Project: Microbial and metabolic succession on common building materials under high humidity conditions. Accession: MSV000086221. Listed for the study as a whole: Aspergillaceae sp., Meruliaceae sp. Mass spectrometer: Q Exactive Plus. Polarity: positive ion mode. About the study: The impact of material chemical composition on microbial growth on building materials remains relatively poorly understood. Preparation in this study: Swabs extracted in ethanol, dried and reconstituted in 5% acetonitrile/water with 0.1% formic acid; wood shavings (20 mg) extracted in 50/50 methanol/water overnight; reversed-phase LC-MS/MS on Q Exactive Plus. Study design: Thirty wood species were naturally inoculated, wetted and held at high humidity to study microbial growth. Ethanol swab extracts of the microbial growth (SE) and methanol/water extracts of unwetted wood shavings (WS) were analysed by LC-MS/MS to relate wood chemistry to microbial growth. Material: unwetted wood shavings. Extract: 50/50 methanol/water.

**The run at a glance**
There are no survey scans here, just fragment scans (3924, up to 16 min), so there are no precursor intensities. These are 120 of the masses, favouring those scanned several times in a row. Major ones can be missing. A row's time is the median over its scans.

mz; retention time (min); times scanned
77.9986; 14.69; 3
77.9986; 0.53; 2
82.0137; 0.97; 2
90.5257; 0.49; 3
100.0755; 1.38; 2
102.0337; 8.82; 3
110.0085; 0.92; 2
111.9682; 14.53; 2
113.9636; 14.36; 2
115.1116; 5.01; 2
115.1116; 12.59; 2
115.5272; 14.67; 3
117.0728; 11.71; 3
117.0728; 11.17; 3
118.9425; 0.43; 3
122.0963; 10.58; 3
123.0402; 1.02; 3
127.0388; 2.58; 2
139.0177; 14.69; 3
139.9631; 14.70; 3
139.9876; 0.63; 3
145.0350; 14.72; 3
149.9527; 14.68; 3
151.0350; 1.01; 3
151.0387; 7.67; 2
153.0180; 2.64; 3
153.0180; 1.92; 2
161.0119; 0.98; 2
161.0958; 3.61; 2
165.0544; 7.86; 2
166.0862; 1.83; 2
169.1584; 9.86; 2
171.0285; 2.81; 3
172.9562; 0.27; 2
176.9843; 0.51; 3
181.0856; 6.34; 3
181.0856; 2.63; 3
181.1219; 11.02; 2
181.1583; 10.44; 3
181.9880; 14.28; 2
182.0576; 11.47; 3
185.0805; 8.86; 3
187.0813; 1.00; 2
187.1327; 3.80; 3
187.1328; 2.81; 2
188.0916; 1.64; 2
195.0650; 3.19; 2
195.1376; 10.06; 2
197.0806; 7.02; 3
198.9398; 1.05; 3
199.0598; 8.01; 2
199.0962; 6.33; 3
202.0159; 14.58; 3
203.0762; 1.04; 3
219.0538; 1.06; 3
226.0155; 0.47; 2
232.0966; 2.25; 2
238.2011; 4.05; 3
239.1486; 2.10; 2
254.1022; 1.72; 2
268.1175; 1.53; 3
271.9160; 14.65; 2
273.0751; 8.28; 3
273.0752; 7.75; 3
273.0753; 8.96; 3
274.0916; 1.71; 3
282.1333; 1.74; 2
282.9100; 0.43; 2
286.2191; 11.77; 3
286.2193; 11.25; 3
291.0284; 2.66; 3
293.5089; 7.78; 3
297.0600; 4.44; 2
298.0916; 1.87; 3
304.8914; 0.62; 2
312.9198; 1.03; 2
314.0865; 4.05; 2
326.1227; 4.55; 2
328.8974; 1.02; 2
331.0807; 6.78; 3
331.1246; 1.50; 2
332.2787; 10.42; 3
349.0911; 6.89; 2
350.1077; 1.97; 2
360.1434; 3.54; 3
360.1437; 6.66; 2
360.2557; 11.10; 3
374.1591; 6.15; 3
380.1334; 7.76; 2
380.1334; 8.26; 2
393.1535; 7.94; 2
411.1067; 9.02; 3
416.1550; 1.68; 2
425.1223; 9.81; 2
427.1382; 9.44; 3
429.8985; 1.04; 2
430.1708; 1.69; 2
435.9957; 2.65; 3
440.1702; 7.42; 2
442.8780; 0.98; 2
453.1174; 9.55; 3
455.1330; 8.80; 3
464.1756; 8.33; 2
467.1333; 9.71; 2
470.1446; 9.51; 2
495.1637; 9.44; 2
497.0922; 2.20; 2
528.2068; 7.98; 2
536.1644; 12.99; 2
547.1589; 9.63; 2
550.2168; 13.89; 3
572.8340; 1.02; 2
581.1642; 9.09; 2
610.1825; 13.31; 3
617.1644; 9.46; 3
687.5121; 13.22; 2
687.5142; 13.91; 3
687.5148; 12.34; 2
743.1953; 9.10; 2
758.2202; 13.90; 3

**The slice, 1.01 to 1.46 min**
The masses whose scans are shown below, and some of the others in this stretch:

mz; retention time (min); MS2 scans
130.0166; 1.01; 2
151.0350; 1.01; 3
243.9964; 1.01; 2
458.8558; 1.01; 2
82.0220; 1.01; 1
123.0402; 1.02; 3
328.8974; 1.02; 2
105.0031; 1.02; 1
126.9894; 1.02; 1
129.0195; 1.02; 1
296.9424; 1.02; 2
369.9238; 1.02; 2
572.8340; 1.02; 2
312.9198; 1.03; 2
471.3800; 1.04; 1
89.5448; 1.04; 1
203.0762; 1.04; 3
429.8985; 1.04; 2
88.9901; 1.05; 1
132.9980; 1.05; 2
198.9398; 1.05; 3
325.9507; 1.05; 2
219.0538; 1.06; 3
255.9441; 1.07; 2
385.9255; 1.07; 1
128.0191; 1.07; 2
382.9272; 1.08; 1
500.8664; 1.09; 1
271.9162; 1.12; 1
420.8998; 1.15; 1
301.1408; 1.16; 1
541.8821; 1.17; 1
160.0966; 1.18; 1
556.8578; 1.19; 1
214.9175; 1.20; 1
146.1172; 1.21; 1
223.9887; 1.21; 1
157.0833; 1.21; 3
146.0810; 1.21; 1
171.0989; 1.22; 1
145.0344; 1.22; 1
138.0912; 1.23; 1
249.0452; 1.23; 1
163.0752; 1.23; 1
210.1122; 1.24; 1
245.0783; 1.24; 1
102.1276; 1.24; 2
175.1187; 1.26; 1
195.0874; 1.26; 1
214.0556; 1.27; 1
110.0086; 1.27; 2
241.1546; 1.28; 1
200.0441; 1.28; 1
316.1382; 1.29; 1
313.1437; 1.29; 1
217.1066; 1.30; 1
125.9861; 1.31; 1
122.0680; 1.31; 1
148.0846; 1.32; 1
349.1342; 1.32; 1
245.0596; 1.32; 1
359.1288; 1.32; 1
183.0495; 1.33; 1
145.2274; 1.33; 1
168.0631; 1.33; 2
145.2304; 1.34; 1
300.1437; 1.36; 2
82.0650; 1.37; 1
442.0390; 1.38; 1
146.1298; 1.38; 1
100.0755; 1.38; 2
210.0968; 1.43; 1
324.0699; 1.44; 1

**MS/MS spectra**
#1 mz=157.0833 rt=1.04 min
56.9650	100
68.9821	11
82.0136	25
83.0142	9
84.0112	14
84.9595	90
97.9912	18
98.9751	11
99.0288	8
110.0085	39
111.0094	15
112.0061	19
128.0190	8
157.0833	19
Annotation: Ion formula C6H14NaO3+; adduct and structure open. This ion alone may not settle the call. Much of the strong signal is not assigned to this ion.

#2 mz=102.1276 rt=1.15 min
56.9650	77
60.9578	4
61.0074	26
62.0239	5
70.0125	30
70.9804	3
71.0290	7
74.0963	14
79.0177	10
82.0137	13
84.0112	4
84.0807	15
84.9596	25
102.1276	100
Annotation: Ion formula C6H16N+; adduct and structure open. Much of the strong signal is not assigned to this ion.

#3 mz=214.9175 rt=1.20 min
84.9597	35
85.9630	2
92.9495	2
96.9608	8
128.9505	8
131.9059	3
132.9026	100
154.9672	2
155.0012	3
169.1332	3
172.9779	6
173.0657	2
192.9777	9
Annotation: Reads as inorganic or metal-containing ion. Estimated probability 0.80.

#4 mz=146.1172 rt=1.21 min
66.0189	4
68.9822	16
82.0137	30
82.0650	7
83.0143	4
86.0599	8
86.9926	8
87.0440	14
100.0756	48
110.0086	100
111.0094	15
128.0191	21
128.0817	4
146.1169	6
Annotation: Ion formula probably C7H16NO2+. Much of the strong signal is not assigned to this ion.

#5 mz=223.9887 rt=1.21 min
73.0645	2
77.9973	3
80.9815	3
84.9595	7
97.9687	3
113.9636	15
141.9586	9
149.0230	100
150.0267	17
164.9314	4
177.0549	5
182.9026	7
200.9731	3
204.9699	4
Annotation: Reads as inorganic or metal-containing ion. Estimated probability 0.80.

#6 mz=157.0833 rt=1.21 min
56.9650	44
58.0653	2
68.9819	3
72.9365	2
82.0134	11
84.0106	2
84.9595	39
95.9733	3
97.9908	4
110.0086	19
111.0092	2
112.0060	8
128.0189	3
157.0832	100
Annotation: Ion formula C6H14NaO3+; adduct and structure open. This ion alone may not settle the call. Much of the strong signal is not assigned to this ion.

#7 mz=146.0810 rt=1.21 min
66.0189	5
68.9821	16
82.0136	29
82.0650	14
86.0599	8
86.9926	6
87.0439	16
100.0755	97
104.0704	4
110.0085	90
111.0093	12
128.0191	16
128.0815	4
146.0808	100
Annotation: Ion formula probably C6H12NO3+.

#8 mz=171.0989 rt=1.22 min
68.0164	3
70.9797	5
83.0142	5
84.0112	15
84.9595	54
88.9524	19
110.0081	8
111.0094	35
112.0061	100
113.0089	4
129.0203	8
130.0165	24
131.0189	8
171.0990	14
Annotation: Ion formula C7H16NaO3+; adduct and structure open. This ion alone may not settle the call. Much of the strong signal is not assigned to this ion.

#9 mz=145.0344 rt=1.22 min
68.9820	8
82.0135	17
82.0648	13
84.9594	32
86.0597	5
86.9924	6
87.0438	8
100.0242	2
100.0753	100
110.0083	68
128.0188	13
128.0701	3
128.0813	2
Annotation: Not annotated.

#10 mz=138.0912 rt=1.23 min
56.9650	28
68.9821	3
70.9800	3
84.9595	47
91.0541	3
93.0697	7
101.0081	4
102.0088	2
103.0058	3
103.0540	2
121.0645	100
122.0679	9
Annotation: Ion formula C8H12NO+; adduct and structure open. Estimated probability 1.00.
Peak assignments: 93.0697 = C7H9+ (loss of CH3NO) | 121.0645 = C8H9O+ (loss of NH3)

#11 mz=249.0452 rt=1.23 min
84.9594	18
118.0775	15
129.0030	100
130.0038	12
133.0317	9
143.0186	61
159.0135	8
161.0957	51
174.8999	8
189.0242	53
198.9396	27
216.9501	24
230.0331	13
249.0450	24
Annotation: Neutral losses: C2H4O2 to 189.0242.

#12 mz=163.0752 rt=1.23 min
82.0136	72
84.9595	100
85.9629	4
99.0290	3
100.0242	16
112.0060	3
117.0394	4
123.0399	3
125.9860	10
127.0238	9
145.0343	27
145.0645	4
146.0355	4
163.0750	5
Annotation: Ion formula probably C10H11O2+. A better scan would help confirm this. Much of the strong signal is not assigned to this ion.

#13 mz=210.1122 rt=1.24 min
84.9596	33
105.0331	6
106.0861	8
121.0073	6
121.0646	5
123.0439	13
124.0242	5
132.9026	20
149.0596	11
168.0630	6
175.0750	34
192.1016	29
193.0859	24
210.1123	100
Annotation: Ion formula C11H16NO3+; adduct and structure open. Estimated probability 0.99.
Peak assignments: 105.0331 = C7H5O+ | 106.0861 = C4H12NO2+ | 121.0646 = C8H9O+ (loss of C3H7NO2) | 123.0439 = C7H7O2+ (loss of C4H9NO) | 149.0596 = C9H9O2+ (loss of C2H7NO) | 175.0750 = C11H11O2+ (loss of H2O + NH3) | 192.1016 = C11H14NO2+ (loss of H2O) | 193.0859 = C11H13O3+ (loss of NH3) | 210.1123 = C11H16NO3+ precursor

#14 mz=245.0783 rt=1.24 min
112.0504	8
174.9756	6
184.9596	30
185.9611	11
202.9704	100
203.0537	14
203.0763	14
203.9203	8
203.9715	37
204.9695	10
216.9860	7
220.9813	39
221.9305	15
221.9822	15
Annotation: Ion formula C12H14NaO4+; adduct and structure open. This ion alone may not settle the call. Much of the strong signal is not assigned to this ion.

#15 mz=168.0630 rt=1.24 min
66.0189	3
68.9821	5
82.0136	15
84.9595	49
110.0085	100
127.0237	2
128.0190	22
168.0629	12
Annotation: Ion formula C6H11NNaO3+; adduct and structure open. This ion alone may not settle the call. Much of the strong signal is not assigned to this ion.

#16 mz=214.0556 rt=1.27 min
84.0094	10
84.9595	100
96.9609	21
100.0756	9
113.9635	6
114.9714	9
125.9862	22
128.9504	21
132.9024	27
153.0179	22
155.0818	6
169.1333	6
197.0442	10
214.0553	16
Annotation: Unknown.

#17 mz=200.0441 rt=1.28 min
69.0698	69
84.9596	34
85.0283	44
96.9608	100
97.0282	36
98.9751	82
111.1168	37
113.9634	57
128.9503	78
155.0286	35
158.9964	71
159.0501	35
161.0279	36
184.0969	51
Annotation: Low-mass fragments fit 97.0282 C5H5O2+.

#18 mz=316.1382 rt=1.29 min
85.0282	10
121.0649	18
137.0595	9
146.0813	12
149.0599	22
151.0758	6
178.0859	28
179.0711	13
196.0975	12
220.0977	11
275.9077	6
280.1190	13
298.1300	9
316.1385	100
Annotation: Ion formula probably C14H22NO7+. Estimated probability 0.85.
Peak assignments: 85.0282 = C4H5O2+ | 121.0649 = C8H9O+ | 137.0595 = C8H9O2+ | 146.0813 = C6H12NO3+ | 149.0599 = C9H9O2+ | 151.0758 = C9H11O2+ | 178.0859 = C10H12NO2+ | 316.1385 = C14H22NO7+ precursor
Structure candidates for C14H21NO7 [M+H]+, most likely first: OCC1OC(O)C(NCCc2cc(O)ccc2O)C(O)C1O 0.14 | OCC1OC(O)C(NCCc2c(O)cccc2O)C(O)C1O 0.11 | OCC1OC(O)C(NCCc2ccc(O)cc2O)C(O)C1O 0.08 | none of these 0.67

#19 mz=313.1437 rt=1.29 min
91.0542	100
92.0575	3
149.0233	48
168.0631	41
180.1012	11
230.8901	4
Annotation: [M+H]+ of C19H20O4; probably Benzyl butyl phthalate, CCCCOC(=O)c1ccccc1C(=O)OCc1ccccc1 or a near isomer. Estimated probability 0.87. Likely class: Benzene and substituted derivatives. A better scan would help confirm this.
Peak assignments: 91.0542 = C7H7+ | 149.0233 = C8H5O3+

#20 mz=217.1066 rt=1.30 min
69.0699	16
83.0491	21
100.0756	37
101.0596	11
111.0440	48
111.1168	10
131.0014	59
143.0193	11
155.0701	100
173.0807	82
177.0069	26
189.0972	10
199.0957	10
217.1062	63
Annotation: Ion formula probably C10H17O5+. Estimated probability 0.69.
Peak assignments: 69.0699 = C5H9+ | 83.0491 = C5H7O+ | 101.0596 = C5H9O2+ | 111.0440 = C6H7O2+ | 111.1168 = C8H15+ | 155.0701 = C8H11O3+ (loss of C2H6O2) | 173.0807 = C8H13O4+ (loss of C2H4O) | 199.0957 = C10H15O4+ (loss of H2O) | 217.1062 = C10H17O5+ precursor

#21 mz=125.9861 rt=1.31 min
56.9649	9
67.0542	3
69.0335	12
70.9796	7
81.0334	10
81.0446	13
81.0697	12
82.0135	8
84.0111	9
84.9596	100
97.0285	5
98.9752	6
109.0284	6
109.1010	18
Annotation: Reads as inorganic or metal-containing ion. A better scan would help confirm this. Estimated probability 0.78.

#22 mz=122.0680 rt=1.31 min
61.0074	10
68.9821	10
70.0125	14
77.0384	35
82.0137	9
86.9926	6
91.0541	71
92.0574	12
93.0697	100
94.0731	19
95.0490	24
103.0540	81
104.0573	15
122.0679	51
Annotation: Ion formula C8H9O+; adduct and structure open. The selected precursor is its M+1 isotope peak. Estimated probability 0.97.

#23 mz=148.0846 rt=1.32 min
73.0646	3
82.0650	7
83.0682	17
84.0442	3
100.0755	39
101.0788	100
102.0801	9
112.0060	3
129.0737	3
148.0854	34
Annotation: Low-mass fragments fit 100.0755 C5H10NO+, 82.0650 C5H8N+.

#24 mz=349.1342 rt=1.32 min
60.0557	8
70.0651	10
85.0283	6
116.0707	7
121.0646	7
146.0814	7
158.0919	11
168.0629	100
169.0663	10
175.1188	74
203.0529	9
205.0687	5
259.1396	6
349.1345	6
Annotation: Ion formula probably C12H21N4O8+. A better scan would help confirm this. Estimated probability 0.60.
Peak assignments: 70.0651 = C4H8N+ | 85.0283 = C4H5O2+ | 116.0707 = C5H10NO2+ | 121.0646 = C8H9O+ | 146.0814 = C6H12NO3+ | 158.0919 = C6H12N3O2+ | 175.1188 = C6H15N4O2+ | 259.1396 = C10H19N4O4+ (loss of C2H2O4) | 349.1345 = C12H21N4O8+ precursor

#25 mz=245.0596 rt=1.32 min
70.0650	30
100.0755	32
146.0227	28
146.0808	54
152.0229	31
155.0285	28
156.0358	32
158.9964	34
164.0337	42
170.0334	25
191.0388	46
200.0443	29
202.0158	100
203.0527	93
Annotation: Low-mass fragments fit 146.0808 C6H12NO3+, 100.0755 C5H10NO+, 70.0650 C4H8N+. Possible markers: 70.0650 (proline immonium).

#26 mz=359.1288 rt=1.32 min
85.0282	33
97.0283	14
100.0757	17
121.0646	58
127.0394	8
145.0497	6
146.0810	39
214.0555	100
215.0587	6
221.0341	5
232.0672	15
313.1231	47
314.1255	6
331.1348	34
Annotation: Neutral losses: CO to 331.1348, CH2O2 to 313.1231. Low-mass fragments fit 146.0810 C6H12NO3+, 127.0394 C6H7O3+, 121.0646 C8H9O+, 100.0757 C5H10NO+, 97.0283 C5H5O2+, 85.0282 C4H5O2+.

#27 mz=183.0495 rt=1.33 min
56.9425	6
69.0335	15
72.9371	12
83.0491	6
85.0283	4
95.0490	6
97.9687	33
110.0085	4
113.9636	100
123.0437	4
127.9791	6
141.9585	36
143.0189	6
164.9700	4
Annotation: No confident match or formula.

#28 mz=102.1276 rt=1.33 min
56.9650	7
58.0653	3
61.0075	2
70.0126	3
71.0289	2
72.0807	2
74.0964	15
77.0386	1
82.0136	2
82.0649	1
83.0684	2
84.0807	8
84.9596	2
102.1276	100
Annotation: Likely formula C6H15N ([M+H]+, ion C6H16N+).

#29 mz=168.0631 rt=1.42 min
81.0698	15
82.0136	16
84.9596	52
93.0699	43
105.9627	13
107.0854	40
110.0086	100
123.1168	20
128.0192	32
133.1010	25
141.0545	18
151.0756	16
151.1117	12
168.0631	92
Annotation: Ion formula C6H11NNaO3+; adduct and structure open. This ion alone may not settle the call. Much of the strong signal is not assigned to this ion.

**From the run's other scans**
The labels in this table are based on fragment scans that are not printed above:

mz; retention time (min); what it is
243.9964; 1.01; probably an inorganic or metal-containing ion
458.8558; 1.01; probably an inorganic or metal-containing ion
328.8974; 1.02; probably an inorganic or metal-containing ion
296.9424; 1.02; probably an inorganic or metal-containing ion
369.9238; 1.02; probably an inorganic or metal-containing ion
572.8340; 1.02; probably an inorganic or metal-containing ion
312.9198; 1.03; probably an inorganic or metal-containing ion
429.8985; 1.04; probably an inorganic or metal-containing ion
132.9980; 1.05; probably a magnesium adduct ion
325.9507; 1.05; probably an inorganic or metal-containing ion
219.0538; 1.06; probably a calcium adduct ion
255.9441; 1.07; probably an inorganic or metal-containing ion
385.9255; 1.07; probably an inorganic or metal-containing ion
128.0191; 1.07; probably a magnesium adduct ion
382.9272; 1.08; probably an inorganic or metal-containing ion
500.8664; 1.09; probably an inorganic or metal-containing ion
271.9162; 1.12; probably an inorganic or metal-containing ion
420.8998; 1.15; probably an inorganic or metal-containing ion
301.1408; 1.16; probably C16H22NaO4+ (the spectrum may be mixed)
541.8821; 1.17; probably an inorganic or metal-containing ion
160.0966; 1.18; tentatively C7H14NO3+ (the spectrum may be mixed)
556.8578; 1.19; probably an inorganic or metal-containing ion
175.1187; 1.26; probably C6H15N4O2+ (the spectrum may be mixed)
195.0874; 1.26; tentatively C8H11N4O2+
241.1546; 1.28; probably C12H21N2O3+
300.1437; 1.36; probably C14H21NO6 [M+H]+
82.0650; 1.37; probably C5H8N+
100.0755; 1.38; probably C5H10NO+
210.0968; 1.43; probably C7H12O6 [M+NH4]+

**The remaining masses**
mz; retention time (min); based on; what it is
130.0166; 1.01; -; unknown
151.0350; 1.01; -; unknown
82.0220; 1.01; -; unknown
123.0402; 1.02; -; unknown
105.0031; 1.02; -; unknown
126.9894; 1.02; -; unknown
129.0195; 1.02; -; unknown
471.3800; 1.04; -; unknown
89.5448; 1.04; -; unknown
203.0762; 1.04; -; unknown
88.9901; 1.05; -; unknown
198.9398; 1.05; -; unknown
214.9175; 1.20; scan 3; probably an inorganic or metal-containing ion
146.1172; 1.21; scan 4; tentatively C7H16NO2+ (the spectrum may be mixed)
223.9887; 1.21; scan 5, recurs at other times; probably an inorganic or metal-containing ion (perhaps background, or a peak's tail)
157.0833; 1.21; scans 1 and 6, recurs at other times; probably C6H14NaO3+ (the spectrum may be mixed) (perhaps background, or a peak's tail)
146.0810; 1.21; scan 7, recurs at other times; tentatively C6H12NO3+ (perhaps background, or a peak's tail)
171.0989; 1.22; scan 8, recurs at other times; probably C7H16NaO3+ (the spectrum may be mixed) (perhaps background, or a peak's tail)
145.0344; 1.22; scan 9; unknown
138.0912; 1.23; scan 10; C8H12NO+
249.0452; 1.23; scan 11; unknown
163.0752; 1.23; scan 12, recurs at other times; tentatively C10H11O2+ (the spectrum may be mixed) (perhaps background, or a peak's tail)
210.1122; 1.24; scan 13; C11H16NO3+
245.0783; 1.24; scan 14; probably C12H14NaO4+ (the spectrum may be mixed)
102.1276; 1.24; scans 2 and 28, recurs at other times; probably C6H15N [M+H]+ (perhaps background, or a peak's tail)
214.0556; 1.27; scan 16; unknown
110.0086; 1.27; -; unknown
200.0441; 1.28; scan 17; unknown
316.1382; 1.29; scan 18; tentatively C14H22NO7+
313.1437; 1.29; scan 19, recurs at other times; likely Benzyl butyl phthalate or an isomer, C19H20O4 [M+H]+, usually a lab contaminant (perhaps background, or a peak's tail)
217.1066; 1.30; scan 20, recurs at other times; tentatively C10H17O5+ (perhaps background, or a peak's tail)
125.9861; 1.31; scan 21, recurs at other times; probably an inorganic or metal-containing ion (perhaps background, or a peak's tail)
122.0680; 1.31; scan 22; perhaps an isotope peak of C8H9O+
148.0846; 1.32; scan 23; unknown
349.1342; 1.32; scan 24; tentatively C12H21N4O8+
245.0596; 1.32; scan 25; unknown
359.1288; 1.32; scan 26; unknown
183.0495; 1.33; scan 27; unknown
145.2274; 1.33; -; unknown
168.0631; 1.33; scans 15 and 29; probably C6H11NNaO3+ (the spectrum may be mixed)
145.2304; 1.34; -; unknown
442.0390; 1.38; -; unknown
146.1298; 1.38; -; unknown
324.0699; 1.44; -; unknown